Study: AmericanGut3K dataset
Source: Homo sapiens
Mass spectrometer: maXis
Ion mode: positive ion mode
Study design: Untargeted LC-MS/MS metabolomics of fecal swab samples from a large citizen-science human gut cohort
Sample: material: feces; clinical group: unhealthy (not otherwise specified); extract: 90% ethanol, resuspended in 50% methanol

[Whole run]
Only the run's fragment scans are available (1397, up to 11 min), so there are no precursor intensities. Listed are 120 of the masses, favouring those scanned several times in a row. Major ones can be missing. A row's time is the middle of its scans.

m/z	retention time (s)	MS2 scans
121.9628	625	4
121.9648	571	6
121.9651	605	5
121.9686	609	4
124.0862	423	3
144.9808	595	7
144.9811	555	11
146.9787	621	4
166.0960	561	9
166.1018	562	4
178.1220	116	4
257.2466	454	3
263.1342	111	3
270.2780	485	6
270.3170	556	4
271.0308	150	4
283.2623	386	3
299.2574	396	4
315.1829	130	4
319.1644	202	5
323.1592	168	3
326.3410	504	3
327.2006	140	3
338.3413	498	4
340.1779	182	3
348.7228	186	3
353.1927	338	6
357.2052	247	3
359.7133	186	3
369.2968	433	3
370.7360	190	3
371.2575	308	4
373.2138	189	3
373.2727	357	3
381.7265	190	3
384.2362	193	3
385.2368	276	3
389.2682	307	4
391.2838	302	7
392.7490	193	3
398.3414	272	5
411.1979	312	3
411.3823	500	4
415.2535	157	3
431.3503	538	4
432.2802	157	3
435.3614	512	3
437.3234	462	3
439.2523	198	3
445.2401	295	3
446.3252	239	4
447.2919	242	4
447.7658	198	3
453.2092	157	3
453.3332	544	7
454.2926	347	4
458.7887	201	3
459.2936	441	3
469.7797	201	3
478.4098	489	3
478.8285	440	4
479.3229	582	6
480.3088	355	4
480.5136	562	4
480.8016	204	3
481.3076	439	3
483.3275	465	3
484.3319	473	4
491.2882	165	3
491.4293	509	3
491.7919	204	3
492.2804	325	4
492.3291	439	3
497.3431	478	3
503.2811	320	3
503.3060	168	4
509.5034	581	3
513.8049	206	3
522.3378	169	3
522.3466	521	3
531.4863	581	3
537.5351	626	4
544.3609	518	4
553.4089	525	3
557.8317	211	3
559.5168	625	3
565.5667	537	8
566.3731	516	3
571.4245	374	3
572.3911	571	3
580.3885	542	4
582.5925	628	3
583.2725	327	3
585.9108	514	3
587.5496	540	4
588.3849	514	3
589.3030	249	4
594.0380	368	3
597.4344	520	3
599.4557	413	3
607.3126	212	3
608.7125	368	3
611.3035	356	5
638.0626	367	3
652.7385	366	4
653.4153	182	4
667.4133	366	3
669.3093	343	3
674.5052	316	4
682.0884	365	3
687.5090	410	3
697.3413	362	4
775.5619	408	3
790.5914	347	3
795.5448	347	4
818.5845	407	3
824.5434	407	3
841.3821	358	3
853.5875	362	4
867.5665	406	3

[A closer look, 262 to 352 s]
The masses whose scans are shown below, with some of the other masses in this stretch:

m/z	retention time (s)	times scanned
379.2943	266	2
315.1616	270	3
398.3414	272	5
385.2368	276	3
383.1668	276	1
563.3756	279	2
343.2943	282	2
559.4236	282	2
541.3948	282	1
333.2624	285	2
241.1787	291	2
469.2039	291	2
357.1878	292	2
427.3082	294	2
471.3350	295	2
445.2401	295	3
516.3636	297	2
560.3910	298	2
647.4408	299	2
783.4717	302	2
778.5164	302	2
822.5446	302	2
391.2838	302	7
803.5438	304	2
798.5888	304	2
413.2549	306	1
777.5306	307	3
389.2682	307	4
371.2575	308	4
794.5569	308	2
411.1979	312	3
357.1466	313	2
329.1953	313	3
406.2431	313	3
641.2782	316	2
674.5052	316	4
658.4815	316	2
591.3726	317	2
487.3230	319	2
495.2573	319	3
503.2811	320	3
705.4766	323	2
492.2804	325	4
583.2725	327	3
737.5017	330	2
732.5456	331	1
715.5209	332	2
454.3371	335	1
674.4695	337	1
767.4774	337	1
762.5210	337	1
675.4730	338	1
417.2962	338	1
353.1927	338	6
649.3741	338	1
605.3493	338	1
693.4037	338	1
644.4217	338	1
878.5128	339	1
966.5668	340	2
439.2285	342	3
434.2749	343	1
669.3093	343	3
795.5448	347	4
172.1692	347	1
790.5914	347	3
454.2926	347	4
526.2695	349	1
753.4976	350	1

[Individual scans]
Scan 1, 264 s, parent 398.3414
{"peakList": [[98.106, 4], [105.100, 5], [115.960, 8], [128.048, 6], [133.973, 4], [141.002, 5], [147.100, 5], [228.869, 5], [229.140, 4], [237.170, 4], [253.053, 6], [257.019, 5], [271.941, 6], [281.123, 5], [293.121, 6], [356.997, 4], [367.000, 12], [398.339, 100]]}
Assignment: Best ion formula, uncertain: C27H44NO+. A better scan would help confirm this.

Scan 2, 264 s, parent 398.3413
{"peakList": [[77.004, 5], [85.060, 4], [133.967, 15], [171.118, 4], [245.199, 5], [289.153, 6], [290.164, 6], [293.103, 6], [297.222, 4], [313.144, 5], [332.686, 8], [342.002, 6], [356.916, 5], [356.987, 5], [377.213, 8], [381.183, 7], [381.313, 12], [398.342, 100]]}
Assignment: Best ion formula, uncertain: C27H44NO+.

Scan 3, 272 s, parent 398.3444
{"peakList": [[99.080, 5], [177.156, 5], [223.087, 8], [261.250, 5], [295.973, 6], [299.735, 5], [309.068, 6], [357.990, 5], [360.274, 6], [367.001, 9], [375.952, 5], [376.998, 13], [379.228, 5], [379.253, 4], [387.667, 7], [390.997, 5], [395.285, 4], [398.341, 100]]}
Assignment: Best ion formula, uncertain: C27H44NO+. A better scan would help confirm this.

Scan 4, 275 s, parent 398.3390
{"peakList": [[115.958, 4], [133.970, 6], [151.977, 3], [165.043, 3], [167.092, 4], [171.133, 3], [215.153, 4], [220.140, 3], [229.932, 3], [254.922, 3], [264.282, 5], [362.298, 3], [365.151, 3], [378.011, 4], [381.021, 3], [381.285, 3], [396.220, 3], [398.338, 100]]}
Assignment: Best ion formula, uncertain: C27H44NO+. A better scan would help confirm this.

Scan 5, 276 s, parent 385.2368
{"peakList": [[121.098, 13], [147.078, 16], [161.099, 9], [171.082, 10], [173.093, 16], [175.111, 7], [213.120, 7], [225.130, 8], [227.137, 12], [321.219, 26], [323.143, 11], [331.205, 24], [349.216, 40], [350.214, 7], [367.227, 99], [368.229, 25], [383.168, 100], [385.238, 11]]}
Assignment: Ion formula C24H33O4+; adduct and structure open. A better scan would help confirm this.

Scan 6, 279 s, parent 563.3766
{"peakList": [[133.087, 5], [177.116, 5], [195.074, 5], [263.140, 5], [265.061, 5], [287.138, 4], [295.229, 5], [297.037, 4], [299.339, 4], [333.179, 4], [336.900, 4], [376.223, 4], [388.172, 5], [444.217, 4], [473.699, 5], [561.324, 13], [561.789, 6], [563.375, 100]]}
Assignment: Ion formula C27H56NaO10+; adduct and structure open. Another ion of the same compound would help confirm this.

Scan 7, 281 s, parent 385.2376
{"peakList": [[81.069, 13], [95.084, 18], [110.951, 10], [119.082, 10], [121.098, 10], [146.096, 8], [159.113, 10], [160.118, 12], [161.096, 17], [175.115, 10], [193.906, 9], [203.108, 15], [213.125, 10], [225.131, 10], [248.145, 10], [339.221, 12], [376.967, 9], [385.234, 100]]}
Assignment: Best ion formula, uncertain: C24H33O4+.

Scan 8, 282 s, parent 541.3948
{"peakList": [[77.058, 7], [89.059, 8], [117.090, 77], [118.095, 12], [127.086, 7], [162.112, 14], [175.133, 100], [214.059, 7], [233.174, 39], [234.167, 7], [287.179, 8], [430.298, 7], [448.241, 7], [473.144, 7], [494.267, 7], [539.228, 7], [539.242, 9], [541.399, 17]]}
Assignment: [M+H]+ of C27H56O10, probably PPG (9), CC(O)COC(C)COC(C)COC(C)COC(C)COC(C)COC(C)COC(C)COC(C)CO. Confidence 0.83. Class: Organooxygen compounds.
Chance of each structure for C27H56O10 [M+H]+:
  PPG (9), CC(O)COC(C)COC(C)COC(C)COC(C)COC(C)COC(C)COC(C)COC(C)CO 83%
  other 17%

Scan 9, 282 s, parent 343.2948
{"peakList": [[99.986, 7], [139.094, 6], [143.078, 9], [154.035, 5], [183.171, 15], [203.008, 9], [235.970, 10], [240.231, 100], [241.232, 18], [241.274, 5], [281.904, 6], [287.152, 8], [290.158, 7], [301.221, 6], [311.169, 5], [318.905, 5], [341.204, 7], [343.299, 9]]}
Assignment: Ion formula C19H39N2O3+; adduct and structure open. Confidence 0.94. Class: Carboxylic acids and derivatives. A better scan would help confirm this.

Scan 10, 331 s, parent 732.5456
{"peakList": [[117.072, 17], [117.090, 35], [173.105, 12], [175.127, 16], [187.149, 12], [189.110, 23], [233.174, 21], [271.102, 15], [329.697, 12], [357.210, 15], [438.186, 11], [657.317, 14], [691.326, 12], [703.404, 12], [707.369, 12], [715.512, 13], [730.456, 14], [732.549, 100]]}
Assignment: Best ion formula, uncertain: C36H78NO13+.

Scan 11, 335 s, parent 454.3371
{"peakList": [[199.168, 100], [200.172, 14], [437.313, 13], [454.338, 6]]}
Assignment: [M+NH4]+ of C22H44O8, probably CCCCCCCCCC(=O)OCCOCCOCCOCCOCCOCCO. Confidence 0.77.
Chance of each structure for C22H44O8 [M+NH4]+:
  CCCCCCCCCC(=O)OCCOCCOCCOCCOCCOCCO 77%
  other 23%

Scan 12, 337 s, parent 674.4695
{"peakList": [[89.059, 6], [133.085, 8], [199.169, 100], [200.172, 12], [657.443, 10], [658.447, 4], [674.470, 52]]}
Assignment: [M+NH4]+ of C32H64O13, probably CCCCCCCCCC(=O)OCCOCCOCCOCCOCCOCCOCCOCCOCCOCCOCCO. Confidence 0.76. Class: Fatty Acyls.
Chance of each structure for C32H64O13 [M+NH4]+:
  CCCCCCCCCC(=O)OCCOCCOCCOCCOCCOCCOCCOCCOCCOCCOCCO 76%
  other 24%

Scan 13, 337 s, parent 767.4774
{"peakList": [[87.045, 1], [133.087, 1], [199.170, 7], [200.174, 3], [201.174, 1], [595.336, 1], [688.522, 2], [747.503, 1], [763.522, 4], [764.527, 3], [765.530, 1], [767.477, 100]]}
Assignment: Best ion formula, uncertain: C36H72NaO15+. A better scan would help confirm this.

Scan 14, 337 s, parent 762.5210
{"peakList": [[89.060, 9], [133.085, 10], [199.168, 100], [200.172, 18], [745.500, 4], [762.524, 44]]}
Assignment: [M+NH4]+ of C36H72O15, probably CCCCCCCCCC(=O)OCCOCCOCCOCCOCCOCCOCCOCCOCCOCCOCCOCCOCCO. Confidence 0.73. Class: Fatty Acyls.
Chance of each structure for C36H72O15 [M+NH4]+:
  CCCCCCCCCC(=O)OCCOCCOCCOCCOCCOCCOCCOCCOCCOCCOCCOCCOCCO 73%
  other 27%

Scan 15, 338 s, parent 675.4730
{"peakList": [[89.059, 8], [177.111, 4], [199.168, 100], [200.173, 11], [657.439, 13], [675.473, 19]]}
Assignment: [M+NH4]+ of C32H64O13; best candidate, uncertain: CCCCCCCCCC(=O)OCCOCCOCCOCCOCCOCCOCCOCCOCCOCCOCCO. Confidence 0.69. Class: Fatty Acyls. What was isolated is the M+1 isotope of that ion.

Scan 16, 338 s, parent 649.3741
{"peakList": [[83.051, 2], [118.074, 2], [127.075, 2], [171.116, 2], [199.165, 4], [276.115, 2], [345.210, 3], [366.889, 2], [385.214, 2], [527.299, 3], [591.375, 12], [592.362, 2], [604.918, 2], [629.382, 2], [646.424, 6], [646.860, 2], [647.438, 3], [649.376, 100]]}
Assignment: Best ion formula, uncertain: C30H58NaO13+. A better scan would help confirm this.

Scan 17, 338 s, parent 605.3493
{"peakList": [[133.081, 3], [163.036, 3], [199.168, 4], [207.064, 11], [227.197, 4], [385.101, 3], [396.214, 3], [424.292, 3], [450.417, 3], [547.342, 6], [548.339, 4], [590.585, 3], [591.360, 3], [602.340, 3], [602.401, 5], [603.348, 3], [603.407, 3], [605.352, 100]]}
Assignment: Ion formula C28H54NaO12+; adduct and structure open. A better scan would help confirm this.

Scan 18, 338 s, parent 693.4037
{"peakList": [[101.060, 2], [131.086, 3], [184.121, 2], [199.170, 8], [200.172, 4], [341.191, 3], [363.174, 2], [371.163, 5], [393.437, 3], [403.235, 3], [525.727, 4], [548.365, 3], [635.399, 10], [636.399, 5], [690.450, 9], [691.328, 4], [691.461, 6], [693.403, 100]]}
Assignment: Best ion formula, uncertain: C32H62NaO14+. Another ion of the same compound would help confirm this.

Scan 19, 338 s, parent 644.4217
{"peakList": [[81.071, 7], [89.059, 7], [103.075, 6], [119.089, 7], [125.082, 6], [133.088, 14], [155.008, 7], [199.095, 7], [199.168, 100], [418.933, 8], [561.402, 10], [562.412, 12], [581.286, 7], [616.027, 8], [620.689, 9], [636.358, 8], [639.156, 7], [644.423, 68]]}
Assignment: Best ion formula, uncertain: C30H62NO13+. Confidence 0.58.

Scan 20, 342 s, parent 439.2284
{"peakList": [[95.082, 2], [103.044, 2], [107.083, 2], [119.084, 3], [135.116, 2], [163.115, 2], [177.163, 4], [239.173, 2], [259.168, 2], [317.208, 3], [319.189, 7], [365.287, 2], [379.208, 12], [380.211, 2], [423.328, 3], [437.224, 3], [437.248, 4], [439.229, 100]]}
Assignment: Ion formula C21H36NaO8+; adduct and structure open. A better scan would help confirm this.

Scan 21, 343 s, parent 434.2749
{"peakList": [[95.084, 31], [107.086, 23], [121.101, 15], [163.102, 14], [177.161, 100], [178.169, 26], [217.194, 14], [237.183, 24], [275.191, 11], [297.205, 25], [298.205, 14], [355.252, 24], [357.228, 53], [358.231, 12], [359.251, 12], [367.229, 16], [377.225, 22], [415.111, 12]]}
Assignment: Best ion formula, uncertain: C21H40NO8+. Much of the strong signal is not assigned to this ion.

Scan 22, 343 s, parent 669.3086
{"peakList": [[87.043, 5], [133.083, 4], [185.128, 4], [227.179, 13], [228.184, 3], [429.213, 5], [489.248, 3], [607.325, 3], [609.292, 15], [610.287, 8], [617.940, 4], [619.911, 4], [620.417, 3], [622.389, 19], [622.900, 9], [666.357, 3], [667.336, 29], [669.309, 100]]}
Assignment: Best ion formula, uncertain: C31H50NaO14+. A better scan would help confirm this.

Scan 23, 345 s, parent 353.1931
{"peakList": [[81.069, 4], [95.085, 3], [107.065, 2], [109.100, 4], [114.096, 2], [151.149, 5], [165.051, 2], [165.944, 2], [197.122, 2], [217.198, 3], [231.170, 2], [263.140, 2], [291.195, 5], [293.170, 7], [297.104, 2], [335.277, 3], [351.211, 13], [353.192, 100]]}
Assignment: Best ion formula, uncertain: C17H30NaO6+.

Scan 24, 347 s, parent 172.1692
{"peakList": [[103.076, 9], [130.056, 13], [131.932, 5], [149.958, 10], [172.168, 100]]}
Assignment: Ion formula C10H22NO+; adduct and structure open.

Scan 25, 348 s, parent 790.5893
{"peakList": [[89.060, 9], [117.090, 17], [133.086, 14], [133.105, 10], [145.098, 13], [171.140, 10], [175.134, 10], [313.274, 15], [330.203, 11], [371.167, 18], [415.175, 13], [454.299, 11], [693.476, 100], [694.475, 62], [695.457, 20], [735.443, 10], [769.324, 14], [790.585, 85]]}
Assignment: Best ion formula, uncertain: C39H84NO14+. A better scan would help confirm this.

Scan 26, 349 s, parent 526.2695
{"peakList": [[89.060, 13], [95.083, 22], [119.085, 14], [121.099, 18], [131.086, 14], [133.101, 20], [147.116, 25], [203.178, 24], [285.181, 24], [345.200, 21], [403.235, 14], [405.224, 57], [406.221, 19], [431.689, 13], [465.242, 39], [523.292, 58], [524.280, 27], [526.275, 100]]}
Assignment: Small ions: 147.116 C11H15+, 133.101 C10H13+, 131.086 C10H11+, 119.085 C9H11+, 89.060 C4H9O2+.

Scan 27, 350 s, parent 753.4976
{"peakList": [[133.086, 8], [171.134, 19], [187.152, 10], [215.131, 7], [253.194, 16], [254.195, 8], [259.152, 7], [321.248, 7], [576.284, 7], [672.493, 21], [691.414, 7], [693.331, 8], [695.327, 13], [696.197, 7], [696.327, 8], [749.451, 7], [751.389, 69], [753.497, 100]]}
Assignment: Best ion formula, uncertain: C36H74NaO14+. Another ion of the same compound would help confirm this.

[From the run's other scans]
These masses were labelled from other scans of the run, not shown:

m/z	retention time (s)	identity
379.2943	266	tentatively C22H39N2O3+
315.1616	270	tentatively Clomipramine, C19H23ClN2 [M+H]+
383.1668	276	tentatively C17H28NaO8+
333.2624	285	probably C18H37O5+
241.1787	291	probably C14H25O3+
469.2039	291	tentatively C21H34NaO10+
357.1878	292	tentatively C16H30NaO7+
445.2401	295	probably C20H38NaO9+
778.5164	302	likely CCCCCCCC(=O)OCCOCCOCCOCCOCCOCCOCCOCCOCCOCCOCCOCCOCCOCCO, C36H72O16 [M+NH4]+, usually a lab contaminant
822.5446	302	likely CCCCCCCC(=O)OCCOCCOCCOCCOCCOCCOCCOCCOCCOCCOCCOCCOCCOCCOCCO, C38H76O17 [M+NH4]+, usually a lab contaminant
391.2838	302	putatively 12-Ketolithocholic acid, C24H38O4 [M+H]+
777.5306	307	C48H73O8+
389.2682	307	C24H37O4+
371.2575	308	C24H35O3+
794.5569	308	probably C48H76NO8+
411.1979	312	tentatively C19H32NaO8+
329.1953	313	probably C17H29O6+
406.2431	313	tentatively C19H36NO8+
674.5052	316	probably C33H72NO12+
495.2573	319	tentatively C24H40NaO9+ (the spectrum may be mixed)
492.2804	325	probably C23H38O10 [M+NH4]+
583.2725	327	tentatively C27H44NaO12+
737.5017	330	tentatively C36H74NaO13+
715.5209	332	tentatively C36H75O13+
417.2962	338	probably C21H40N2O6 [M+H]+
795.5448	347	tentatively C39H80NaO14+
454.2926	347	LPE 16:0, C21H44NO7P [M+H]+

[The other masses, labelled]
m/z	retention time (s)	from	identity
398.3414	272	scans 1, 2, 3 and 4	tentatively C27H44NO+
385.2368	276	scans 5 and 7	probably C24H33O4+
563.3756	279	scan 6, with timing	probably [M+Na]+ of the molecule that gives 541.3948 (likely PPG (9)), usually a lab contaminant
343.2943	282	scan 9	probably C19H39N2O3+
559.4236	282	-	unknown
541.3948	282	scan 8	likely PPG (9), C27H56O10 [M+H]+, usually a lab contaminant
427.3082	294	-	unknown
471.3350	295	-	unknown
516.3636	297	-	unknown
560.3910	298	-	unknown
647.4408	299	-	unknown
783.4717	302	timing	probably [M+Na]+ of the molecule that gives 778.5164 (C36H72O16), usually a lab contaminant
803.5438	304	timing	probably [2M+Na]+ of the molecule that gives 391.2838 (putatively 12-Ketolithocholic acid)
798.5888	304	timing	probably [2M+NH4]+ of the molecule that gives 391.2838 (putatively 12-Ketolithocholic acid)
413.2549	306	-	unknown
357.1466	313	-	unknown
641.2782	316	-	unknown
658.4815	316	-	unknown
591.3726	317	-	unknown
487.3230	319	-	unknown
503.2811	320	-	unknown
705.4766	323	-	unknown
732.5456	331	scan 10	tentatively C36H78NO13+
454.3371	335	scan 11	likely CCCCCCCCCC(=O)OCCOCCOCCOCCOCCOCCO, C22H44O8 [M+NH4]+, usually a lab contaminant
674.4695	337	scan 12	likely CCCCCCCCCC(=O)OCCOCCOCCOCCOCCOCCOCCOCCOCCOCCOCCO, C32H64O13 [M+NH4]+, usually a lab contaminant
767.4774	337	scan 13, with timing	probably [M+Na]+ of the molecule that gives 762.5210 (C36H72O15), usually a lab contaminant
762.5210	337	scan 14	likely CCCCCCCCCC(=O)OCCOCCOCCOCCOCCOCCOCCOCCOCCOCCOCCOCCOCCO, C36H72O15 [M+NH4]+, usually a lab contaminant
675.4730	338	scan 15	perhaps an isotope peak of C32H68NO13+
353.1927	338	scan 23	tentatively C17H30NaO6+
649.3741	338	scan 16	tentatively C30H58NaO13+
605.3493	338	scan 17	probably C28H54NaO12+
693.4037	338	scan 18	tentatively C32H62NaO14+
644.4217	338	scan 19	tentatively C30H62NO13+
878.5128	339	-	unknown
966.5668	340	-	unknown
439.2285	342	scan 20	probably C21H36NaO8+
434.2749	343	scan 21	tentatively C21H40NO8+ (the spectrum may be mixed)
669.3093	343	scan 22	tentatively C31H50NaO14+
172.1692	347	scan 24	probably C10H22NO+
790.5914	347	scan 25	tentatively C39H84NO14+
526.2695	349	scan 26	unknown
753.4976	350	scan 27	tentatively C36H74NaO14+

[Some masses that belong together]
- At 282 s, 2 masses probably come from one molecule, likely PPG (9) (C27H56O10), usually a lab contaminant: 541.3948 [M+H]+ and 563.3756 [M+Na]+.
- At 302 s, 2 masses probably come from one molecule, likely CCCCCCCC(=O)OCCOCCOCCOCCOCCOCCOCCOCCOCCOCCOCCOCCOCCOCCO (C36H72O16), usually a lab contaminant: 778.5164 [M+NH4]+ and 783.4717 [M+Na]+.
- At 302 s, 3 masses probably come from one molecule, putatively 12-Ketolithocholic acid (C24H38O4): 391.2838 [M+H]+, 803.5438 [2M+Na]+ and 798.5888 [2M+NH4]+.
- At 337 s, 2 masses probably come from one molecule, likely CCCCCCCCCC(=O)OCCOCCOCCOCCOCCOCCOCCOCCOCCOCCOCCOCCOCCO (C36H72O15), usually a lab contaminant: 762.5210 [M+NH4]+ and 767.4774 [M+Na]+.